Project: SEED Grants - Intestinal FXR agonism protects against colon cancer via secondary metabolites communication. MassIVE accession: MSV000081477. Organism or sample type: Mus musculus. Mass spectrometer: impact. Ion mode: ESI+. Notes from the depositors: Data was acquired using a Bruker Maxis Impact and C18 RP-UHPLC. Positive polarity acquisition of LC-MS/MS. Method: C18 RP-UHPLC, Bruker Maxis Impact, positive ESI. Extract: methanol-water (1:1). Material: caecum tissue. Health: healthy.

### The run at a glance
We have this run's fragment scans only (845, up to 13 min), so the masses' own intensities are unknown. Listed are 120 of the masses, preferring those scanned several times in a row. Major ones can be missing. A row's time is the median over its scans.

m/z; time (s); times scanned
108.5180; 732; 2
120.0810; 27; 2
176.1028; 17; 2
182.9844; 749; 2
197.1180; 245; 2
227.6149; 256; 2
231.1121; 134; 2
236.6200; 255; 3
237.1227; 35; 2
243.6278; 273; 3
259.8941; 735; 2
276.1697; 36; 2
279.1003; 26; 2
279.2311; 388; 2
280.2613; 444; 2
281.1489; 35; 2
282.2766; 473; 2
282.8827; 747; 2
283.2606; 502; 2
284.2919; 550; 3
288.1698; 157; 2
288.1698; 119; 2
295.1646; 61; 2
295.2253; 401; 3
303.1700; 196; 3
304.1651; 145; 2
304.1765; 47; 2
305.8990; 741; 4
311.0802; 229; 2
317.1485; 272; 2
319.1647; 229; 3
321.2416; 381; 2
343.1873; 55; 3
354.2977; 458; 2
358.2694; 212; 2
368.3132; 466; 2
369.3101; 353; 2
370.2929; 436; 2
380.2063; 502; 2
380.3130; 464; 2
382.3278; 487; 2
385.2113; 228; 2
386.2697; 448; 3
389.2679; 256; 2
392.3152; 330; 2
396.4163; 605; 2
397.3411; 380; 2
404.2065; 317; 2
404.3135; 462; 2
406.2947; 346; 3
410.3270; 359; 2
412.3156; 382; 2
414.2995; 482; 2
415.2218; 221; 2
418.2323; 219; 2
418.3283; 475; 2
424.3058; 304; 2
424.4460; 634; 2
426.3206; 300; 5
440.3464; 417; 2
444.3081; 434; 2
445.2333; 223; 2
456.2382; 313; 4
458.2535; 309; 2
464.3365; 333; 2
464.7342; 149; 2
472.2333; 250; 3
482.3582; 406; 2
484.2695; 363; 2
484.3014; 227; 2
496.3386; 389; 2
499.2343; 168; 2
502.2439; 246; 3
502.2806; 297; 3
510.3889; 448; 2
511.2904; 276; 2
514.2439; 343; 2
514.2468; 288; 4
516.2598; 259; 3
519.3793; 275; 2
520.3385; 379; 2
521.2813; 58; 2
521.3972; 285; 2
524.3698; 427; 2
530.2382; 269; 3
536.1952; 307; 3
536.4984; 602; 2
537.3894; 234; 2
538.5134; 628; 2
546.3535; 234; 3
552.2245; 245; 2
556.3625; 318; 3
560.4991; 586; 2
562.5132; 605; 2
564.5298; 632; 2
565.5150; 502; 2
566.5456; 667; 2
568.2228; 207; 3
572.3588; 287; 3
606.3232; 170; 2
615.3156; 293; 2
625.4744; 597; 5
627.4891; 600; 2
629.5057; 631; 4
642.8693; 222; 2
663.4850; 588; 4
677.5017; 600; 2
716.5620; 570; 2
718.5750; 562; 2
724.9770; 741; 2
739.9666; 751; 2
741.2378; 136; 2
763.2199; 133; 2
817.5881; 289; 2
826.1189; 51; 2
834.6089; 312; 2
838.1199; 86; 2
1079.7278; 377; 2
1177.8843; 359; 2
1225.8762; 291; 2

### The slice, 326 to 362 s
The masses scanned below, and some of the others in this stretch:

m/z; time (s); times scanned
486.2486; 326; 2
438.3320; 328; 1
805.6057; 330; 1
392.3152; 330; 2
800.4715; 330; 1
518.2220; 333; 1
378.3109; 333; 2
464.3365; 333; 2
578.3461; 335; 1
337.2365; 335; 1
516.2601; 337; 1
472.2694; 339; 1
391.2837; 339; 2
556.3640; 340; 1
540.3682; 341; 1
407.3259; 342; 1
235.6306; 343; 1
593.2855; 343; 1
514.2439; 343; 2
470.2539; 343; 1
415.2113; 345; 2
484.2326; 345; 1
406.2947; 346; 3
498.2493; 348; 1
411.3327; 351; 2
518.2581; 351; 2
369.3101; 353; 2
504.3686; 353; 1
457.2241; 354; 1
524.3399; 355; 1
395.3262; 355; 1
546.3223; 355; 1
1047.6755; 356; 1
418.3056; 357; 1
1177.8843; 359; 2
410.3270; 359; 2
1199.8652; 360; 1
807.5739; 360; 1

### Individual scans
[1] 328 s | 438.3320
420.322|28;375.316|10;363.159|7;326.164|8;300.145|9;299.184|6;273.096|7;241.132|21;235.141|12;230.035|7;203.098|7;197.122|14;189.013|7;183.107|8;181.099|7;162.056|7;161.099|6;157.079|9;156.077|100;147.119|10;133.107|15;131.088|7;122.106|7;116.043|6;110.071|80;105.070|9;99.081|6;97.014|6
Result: Ion formula probably C24H44N3O4+. Class: Carboxylic acids and derivatives.
Possible structures for C24H43N3O4 [M+H]+ (probability):
- 0.12 CCCCCCCCCCCCCCCC(O)CC(=O)NC(Cc1cnc[nH]1)C(=O)O (in silico)
- 0.88 something else
Annotated peaks:
- 99.081 = C6H11O+
- 105.070 = C8H9+
- 110.071 = C5H8N3+
- 156.077 = C6H10N3O2+
- 162.056 = C9H8NO2+
- 181.099 = C14H13+
- 235.141 = C13H19N2O2+
- 420.322 = C24H42N3O3+ (H2O lost)

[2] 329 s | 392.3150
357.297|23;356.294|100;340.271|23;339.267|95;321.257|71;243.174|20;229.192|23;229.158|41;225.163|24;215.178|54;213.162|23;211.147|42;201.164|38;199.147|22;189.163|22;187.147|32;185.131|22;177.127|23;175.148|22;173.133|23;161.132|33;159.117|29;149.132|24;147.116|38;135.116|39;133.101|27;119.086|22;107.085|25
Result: Composition C24H42NO3+; not identified further. Class: Steroids and steroid derivatives.
Annotated peaks:
- 107.085 = C8H11+
- 119.086 = C9H11+
- 133.101 = C10H13+
- 135.116 = C10H15+
- 147.116 = C11H15+
- 149.132 = C11H17+
- 159.117 = C12H15+
- 161.132 = C12H17+
- 173.133 = C13H17+
- 175.148 = C13H19+
- 177.127 = C12H17O+
- 185.131 = C14H17+
- 187.147 = C14H19+
- 189.163 = C14H21+
- 199.147 = C15H19+
- 201.164 = C15H21+
- 211.147 = C16H19+
- 213.162 = C16H21+
- 215.178 = C16H23+
- 229.192 = C17H25+
- 321.257 = C24H33+
- 339.267 = C24H35O+ (2 H2O + NH3 lost)
- 356.294 = C24H38NO+ (2 H2O lost)

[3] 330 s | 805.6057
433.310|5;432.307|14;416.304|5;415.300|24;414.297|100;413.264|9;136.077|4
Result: Ion formula probably C48H82N2NaO6+.

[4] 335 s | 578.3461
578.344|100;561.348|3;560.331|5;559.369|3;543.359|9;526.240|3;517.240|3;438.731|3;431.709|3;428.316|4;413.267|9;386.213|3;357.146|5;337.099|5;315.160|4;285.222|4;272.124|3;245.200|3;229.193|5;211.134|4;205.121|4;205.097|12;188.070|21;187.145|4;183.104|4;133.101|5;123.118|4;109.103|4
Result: [M+Na]+ of C33H49NO6; a weak lead is Phe-CA, CC(CCC(=O)NC(Cc1ccccc1)C(=O)O)C1CCC2C3C(O)CC4CC(O)CCC4(C)C3CC(O)C12C or something close to it. This scan alone may not settle the call.
Possible structures for C33H49NO6 [M+Na]+ (probability):
- 0.32 Phe-CA, CC(CCC(=O)NC(Cc1ccccc1)C(=O)O)C1CCC2C3C(O)CC4CC(O)CCC4(C)C3CC(O)C12C
- 0.03 CC(CCC(=O)NCC(=O)OCc1ccccc1)C1CCC2C3C(O)CC4CC(O)CCC4(C)C3CC(O)C12C
- 0.65 something else
Annotated peaks:
- 123.118 = C9H15+
- 133.101 = C10H13+
- 211.134 = C12H19O3+
- 272.124 = C14H19NNaO3+
- 285.222 = C20H29O+
- 315.160 = C19H23O4+
- 560.331 = C33H47NNaO5+ (H2O lost)
- 578.344 = precursor

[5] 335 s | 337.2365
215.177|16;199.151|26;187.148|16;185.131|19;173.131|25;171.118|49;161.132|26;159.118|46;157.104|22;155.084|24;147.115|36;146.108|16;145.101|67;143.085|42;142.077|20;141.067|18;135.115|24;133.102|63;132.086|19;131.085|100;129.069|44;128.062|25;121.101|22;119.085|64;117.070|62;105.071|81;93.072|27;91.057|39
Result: Likely formula C20H32O4 ([M+H]+, ion C20H33O4+).
Annotated peaks:
- 105.071 = C8H9+
- 117.070 = C9H9+
- 119.085 = C9H11+
- 121.101 = C9H13+
- 129.069 = C10H9+
- 131.085 = C10H11+
- 133.102 = C10H13+
- 135.115 = C10H15+
- 143.085 = C11H11+
- 145.101 = C11H13+
- 147.115 = C11H15+
- 155.084 = C12H11+
- 159.118 = C12H15+
- 161.132 = C12H17+
- 171.118 = C13H15+
- 173.131 = C13H17+
- 185.131 = C14H17+
- 187.148 = C14H19+

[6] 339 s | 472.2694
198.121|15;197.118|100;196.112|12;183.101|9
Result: Ion formula probably C27H38NO6+. This scan alone may not settle the call.
Possible structures for C27H34O6 [M+NH4]+ (probability):
- 0.17 C=C1CCC2C(C)(CO)C(O)CCC2(C)C1CC=C1C(=O)OCC1OC(=O)c1ccccc1
- 0.83 something else
Annotated peaks:
- 183.101 = C10H15O3+
- 196.112 = C14H14N+
- 197.118 = C11H17O3+

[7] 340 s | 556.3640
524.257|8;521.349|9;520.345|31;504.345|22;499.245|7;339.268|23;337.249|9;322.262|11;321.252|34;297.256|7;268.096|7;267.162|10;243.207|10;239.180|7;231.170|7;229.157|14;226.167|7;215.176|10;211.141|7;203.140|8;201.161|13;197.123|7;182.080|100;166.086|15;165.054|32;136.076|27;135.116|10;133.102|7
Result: Composition C33H50NO6+; not identified further. Class: Steroids and steroid derivatives.
Annotated peaks:
- 133.102 = C10H13+
- 135.116 = C10H15+
- 136.076 = C8H10NO+
- 165.054 = C9H9O3+
- 166.086 = C9H12NO2+
- 182.080 = C9H12NO3+
- 229.157 = C16H21O+
- 239.180 = C18H23+
- 268.096 = C16H14NO3+
- 297.256 = C22H33+
- 337.249 = C24H33O+
- 339.268 = C24H35O+
- 520.345 = C33H46NO4+ (2 H2O lost)

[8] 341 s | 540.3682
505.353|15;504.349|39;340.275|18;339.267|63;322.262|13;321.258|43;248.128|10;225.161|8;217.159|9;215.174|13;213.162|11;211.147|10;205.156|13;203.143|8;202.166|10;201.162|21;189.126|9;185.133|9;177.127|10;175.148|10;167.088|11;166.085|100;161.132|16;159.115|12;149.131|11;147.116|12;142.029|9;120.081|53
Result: [M+H]+ of C33H49NO5, probably Phe-DCA, CC(CCC(=O)NC(Cc1ccccc1)C(=O)O)C1CCC2C3CCC4CC(O)CCC4(C)C3CC(O)C12C. Class: Steroids and steroid derivatives.
Possible structures for C33H49NO5 [M+H]+ (probability):
- 0.71 Phe-DCA, CC(CCC(=O)NC(Cc1ccccc1)C(=O)O)C1CCC2C3CCC4CC(O)CCC4(C)C3CC(O)C12C
- 0.04 Phenylalanine conjugated chenodeoxycholic acid, CC(CCC(=O)NC(Cc1ccccc1)C(=O)O)C1CCC2C3C(O)CC4CC(O)CCC4(C)C3CCC12C
- 0.25 something else
Annotated peaks:
- 120.081 = C8H10N+ phenylalanine immonium
- 147.116 = C11H15+
- 149.131 = C11H17+
- 161.132 = C12H17+
- 166.085 = C9H12NO2+
- 175.148 = C13H19+
- 177.127 = C12H17O+
- 185.133 = C14H17+
- 189.126 = C13H17O+
- 201.162 = C15H21+
- 203.143 = C14H19O+
- 205.156 = C14H21O+
- 211.147 = C16H19+
- 213.162 = C16H21+
- 217.159 = C15H21O+
- 248.128 = C14H18NO3+
- 321.258 = C24H33+
- 339.267 = C24H35O+
- 504.349 = C33H46NO3+ (2 H2O lost)

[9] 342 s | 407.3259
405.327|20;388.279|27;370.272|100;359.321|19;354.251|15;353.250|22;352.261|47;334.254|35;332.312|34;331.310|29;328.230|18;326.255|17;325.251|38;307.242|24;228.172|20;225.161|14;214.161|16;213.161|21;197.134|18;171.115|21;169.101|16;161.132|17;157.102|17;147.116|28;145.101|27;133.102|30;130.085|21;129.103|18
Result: Composition C24H43N2O3+; not identified further. This scan alone may not settle the call.
Annotated peaks:
- 129.103 = C6H13N2O+
- 130.085 = C6H12NO2+
- 133.102 = C10H13+
- 145.101 = C11H13+
- 147.116 = C11H15+
- 157.102 = C12H13+
- 161.132 = C12H17+
- 169.101 = C13H13+
- 171.115 = C13H15+
- 213.161 = C11H21N2O2+
- 225.161 = C12H21N2O2+
- 307.242 = C23H31+
- 331.310 = C22H39N2+ (C2H4O3 lost)

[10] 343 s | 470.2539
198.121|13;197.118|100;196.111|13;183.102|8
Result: Ion formula probably C30H33N2O3+. The selected precursor is its M+1 isotope peak.

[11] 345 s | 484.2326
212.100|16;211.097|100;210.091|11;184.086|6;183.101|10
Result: [M+H]+ of C28H29N5O3; a weak lead is CN(C(=O)Oc1cccc(-c2ccc(N3CCOCC3)cc2)c1)C1(c2ccnc(C#N)n2)CCCC1 or something close to it.
Annotated peaks:
- 183.101 = C10H15O3+
- 184.086 = C11H10N3+
- 210.091 = C14H12NO+
- 211.097 = C12H11N4+

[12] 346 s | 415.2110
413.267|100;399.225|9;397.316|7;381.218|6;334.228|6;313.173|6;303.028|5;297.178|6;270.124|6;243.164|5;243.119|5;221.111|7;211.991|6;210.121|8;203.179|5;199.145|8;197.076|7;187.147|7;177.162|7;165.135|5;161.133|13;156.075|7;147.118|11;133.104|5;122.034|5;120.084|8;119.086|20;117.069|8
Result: Composition C24H31O6+; not identified further. This scan alone may not settle the call. Much of the strong signal is not assigned to this ion.

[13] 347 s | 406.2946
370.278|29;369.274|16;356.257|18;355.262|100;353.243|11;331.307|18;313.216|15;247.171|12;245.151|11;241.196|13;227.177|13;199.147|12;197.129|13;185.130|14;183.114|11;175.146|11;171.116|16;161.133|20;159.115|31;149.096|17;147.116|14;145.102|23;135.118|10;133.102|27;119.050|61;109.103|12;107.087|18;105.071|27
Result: Ion formula probably C24H40NO4+.
Annotated peaks:
- 105.071 = C8H9+
- 107.087 = C8H11+
- 119.050 = C8H7O+
- 133.102 = C10H13+
- 145.102 = C11H13+
- 147.116 = C11H15+
- 149.096 = C10H13O+
- 159.115 = C12H15+
- 161.133 = C12H17+
- 171.116 = C13H15+
- 175.146 = C13H19+
- 199.147 = C15H19+
- 227.177 = C17H23+
- 241.196 = C18H25+
- 245.151 = C16H21O2+
- 247.171 = C16H23O2+
- 313.216 = C21H29O2+
- 353.243 = C24H33O2+ (2 H2O + NH3 lost)
- 356.257 = C23H34NO2+

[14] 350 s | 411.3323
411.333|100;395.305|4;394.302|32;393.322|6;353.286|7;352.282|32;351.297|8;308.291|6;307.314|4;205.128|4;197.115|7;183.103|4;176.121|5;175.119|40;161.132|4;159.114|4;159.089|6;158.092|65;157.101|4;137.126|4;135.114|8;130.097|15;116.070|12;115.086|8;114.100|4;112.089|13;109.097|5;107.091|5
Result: Likely formula C22H42N4O3 ([M+H]+, ion C22H43N4O3+). Class: Carboxylic acids and derivatives.
Annotated peaks:
- 115.086 = C5H11N2O+
- 116.070 = C5H10NO2+
- 130.097 = C5H12N3O+
- 157.101 = C12H13+
- 158.092 = C6H12N3O2+
- 159.114 = C7H15N2O2+
- 161.132 = C12H17+
- 175.119 = C6H15N4O2+
- 183.103 = C10H15O3+
- 205.128 = C7H17N4O3+
- 308.291 = C20H38NO+
- 351.297 = C21H39N2O2+ (CH4N2O lost)
- 352.282 = C21H38NO3+ (CH5N3 lost)
- 393.322 = C22H41N4O2+ (H2O lost)
- 394.302 = C22H40N3O3+ (NH3 lost)
- 411.333 = precursor

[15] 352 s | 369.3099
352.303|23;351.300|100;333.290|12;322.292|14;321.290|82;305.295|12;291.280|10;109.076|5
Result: Likely formula C21H40N2O3 ([M+H]+, ion C21H41N2O3+).
Annotated peaks:
- 109.076 = C6H9N2+
- 291.280 = C19H35N2+ (C2H6O3 lost)
- 305.295 = C20H37N2+ (CH2O2 + H2O lost)
- 321.290 = C20H37N2O+ (CH4O2 lost)
- 333.290 = C21H37N2O+ (2 H2O lost)
- 351.300 = C21H39N2O2+ (H2O lost)

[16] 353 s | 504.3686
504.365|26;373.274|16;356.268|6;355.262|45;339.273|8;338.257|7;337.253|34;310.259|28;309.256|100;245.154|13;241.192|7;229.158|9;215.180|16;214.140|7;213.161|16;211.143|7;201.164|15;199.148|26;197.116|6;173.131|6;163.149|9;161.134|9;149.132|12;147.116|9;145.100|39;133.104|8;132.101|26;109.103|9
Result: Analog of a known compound (CC(CCC(=O)OCC(C)(C)N)C1CCC2C3CCC4CC(O)CCC4(C)C3CC(=O)C12C); mass difference +42.0106, +C2H2O. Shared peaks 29, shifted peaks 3. Likely C30H49NO5, observed as [M+H]+. The scaffold is a hypothesis.
Annotated peaks:
- 132.101 = C6H14NO2+
- 145.100 = C11H13+
- 147.116 = C11H15+
- 149.132 = C11H17+
- 163.149 = C12H19+
- 173.131 = C13H17+
- 199.148 = C15H19+
- 201.164 = C15H21+
- 213.161 = C16H21+
- 215.180 = C16H23+
- 229.158 = C16H21O+
- 241.192 = C18H25+
- 245.154 = C16H21O2+
- 309.256 = C23H33+
- 355.262 = C24H35O2+
- 373.274 = C24H37O3+
- 504.365 = precursor

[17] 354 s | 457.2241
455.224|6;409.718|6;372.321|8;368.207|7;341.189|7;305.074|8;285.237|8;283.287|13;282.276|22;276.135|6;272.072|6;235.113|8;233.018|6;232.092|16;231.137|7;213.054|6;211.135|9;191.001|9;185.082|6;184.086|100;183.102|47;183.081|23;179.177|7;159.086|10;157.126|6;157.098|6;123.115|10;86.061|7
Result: Small ions: 86.061 C4H8NO+. No confident formula. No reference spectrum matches.

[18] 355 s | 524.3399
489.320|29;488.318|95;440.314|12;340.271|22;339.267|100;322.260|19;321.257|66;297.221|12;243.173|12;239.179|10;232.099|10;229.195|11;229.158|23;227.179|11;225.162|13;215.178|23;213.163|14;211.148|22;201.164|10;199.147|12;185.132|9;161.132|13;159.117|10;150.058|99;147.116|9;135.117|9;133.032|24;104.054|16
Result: Met-DCA, C29H49NO5S, [M+H]+, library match (level 2). SMILES CSCCC(NC(=O)CCC(C)C1CCC2C3CCC4CC(O)CCC4(C)C3CC(O)C12C)C(=O)O.
Annotated peaks:
- 104.054 = C4H10NS+
- 133.032 = C5H9O2S+
- 135.117 = C10H15+
- 147.116 = C11H15+
- 150.058 = C5H12NO2S+
- 159.117 = C12H15+
- 161.132 = C12H17+
- 185.132 = C14H17+
- 199.147 = C15H19+
- 201.164 = C15H21+
- 211.148 = C16H19+
- 213.163 = C16H21+
- 215.178 = C16H23+
- 225.162 = C17H21+
- 227.179 = C17H23+
- 229.158 = C16H21O+
- 229.195 = C17H25+
- 232.099 = C10H18NO3S+
- 239.179 = C18H23+
- 243.173 = C17H23O+
- 488.318 = C29H46NO3S+ (2 H2O lost)

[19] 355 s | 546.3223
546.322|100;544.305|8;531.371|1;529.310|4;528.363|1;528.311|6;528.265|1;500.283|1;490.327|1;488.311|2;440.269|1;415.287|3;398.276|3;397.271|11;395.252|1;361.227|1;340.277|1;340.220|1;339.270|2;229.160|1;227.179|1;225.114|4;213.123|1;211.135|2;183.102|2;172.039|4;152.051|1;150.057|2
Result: Elutes with scan 18, and the two masses fit one molecule, C29H49NO5S, as [M+H]+ there and [M+Na]+ here. [M+Na]+ of C29H49NO5S; best candidate, uncertain: Met-DCA, CSCCC(NC(=O)CCC(C)C1CCC2C3CCC4CC(O)CCC4(C)C3CC(O)C12C)C(=O)O. Class: Steroids and steroid derivatives.
Possible structures for C29H49NO5S [M+Na]+ (probability):
- 0.54 Met-DCA, CSCCC(NC(=O)CCC(C)C1CCC2C3CCC4CC(O)CCC4(C)C3CC(O)C12C)C(=O)O
- 0.06 CSCCC(NC(=O)CCC(C)C1CCC2C3C(O)CC4CCCCC4(C)C3CC(O)C12C)C(=O)O (in silico)
- 0.40 something else
Annotated peaks:
- 150.057 = C5H12NO2S+
- 183.102 = C10H15O3+
- 213.123 = C13H18NaO+
- 395.252 = C24H36NaO3+
- 488.311 = C27H47NNaO3S+ (C2H2O2 lost)
- 490.327 = C27H49NNaO3S+ (C2O2 lost)
- 500.283 = C27H43NNaO4S+ (C2H6O lost)
- 528.311 = C29H47NNaO4S+ (H2O lost)
- 546.322 = precursor

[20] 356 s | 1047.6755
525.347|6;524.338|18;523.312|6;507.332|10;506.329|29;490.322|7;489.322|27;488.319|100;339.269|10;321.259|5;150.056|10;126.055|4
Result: Appears at about the same time as scan 18, and the two masses fit one molecule, C29H49NO5S, as [M+H]+ there and [2M+H]+ here. That would make the ion C58H99N2O10S2+.
Annotated peaks:
- 126.055 = C6H8NO2+
- 150.056 = C5H12NO2S+

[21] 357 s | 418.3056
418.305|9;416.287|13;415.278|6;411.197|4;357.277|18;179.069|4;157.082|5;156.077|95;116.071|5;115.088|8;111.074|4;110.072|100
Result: Likely formula C24H39N3O3 ([M+H]+, ion C24H40N3O3+). Class: Carboxylic acids and derivatives.
Annotated peaks:
- 110.072 = C5H8N3+
- 115.088 = C5H11N2O+
- 116.071 = C5H10NO2+
- 156.077 = C6H10N3O2+
- 179.069 = C10H11O3+
- 418.305 = precursor

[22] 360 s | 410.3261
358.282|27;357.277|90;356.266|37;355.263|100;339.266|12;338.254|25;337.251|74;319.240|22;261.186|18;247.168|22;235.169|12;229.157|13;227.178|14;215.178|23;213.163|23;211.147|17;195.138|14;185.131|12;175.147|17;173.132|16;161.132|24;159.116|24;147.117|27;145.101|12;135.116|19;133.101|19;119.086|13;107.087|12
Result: Composition C24H44NO4+; not identified further. Class: Steroids and steroid derivatives.
Annotated peaks:
- 119.086 = C9H11+
- 133.101 = C10H13+
- 135.116 = C10H15+
- 145.101 = C11H13+
- 147.117 = C11H15+
- 159.116 = C12H15+
- 161.132 = C12H17+
- 173.132 = C13H17+
- 175.147 = C13H19+
- 185.131 = C14H17+
- 195.138 = C12H19O2+
- 211.147 = C16H19+
- 213.163 = C16H21+
- 215.178 = C16H23+
- 235.169 = C15H23O2+
- 339.266 = C24H35O+
- 357.277 = C24H37O2+ (2 H2O + NH3 lost)

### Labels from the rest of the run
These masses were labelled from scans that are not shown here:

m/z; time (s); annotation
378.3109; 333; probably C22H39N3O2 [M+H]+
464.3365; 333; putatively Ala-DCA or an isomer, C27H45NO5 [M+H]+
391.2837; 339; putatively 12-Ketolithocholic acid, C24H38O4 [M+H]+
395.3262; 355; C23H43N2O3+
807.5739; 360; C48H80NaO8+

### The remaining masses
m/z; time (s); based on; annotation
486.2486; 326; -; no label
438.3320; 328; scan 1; tentatively C24H44N3O4+
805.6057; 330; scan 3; tentatively C48H82N2NaO6+
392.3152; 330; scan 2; C24H42NO3+
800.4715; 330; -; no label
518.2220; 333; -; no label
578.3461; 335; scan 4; tentatively Phe-CA or an isomer, C33H49NO6 [M+Na]+
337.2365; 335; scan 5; probably C20H32O4 [M+H]+
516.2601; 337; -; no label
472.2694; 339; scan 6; tentatively C27H38NO6+
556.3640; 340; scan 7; C33H50NO6+
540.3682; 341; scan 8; likely Phe-DCA, C33H49NO5 [M+H]+
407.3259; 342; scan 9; probably C24H43N2O3+
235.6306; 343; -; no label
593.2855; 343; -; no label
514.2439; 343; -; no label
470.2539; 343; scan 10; perhaps an isotope peak of C30H33N2O3+
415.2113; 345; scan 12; probably C24H31O6+ (the spectrum may be mixed)
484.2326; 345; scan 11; tentatively CN(C(=O)Oc1cccc(-c2ccc(N3CCOCC3)cc2)c1)C1(c2ccnc(C#N)n2)CCCC1 or an isomer, C28H29N5O3 [M+H]+
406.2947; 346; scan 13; tentatively C24H40NO4+
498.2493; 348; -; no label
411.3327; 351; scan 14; probably C22H42N4O3 [M+H]+
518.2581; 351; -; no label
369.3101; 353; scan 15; probably C21H40N2O3 [M+H]+
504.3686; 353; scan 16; probably C30H49NO5 [M+H]+
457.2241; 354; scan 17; no label
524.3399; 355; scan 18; putatively Met-DCA, C29H49NO5S [M+H]+
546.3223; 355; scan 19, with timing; probably [M+Na]+ of the molecule that gives 524.3399 (putatively Met-DCA)
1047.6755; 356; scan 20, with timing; probably [2M+H]+ of the molecule that gives 524.3399 (putatively Met-DCA)
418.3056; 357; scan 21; probably C24H39N3O3 [M+H]+
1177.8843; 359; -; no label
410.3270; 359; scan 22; C24H44NO4+
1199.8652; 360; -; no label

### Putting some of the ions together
- At 355 s, 3 masses probably come from one molecule, putatively Met-DCA (C29H49NO5S): 524.3399 [M+H]+, 546.3223 [M+Na]+ and 1047.6755 [2M+H]+.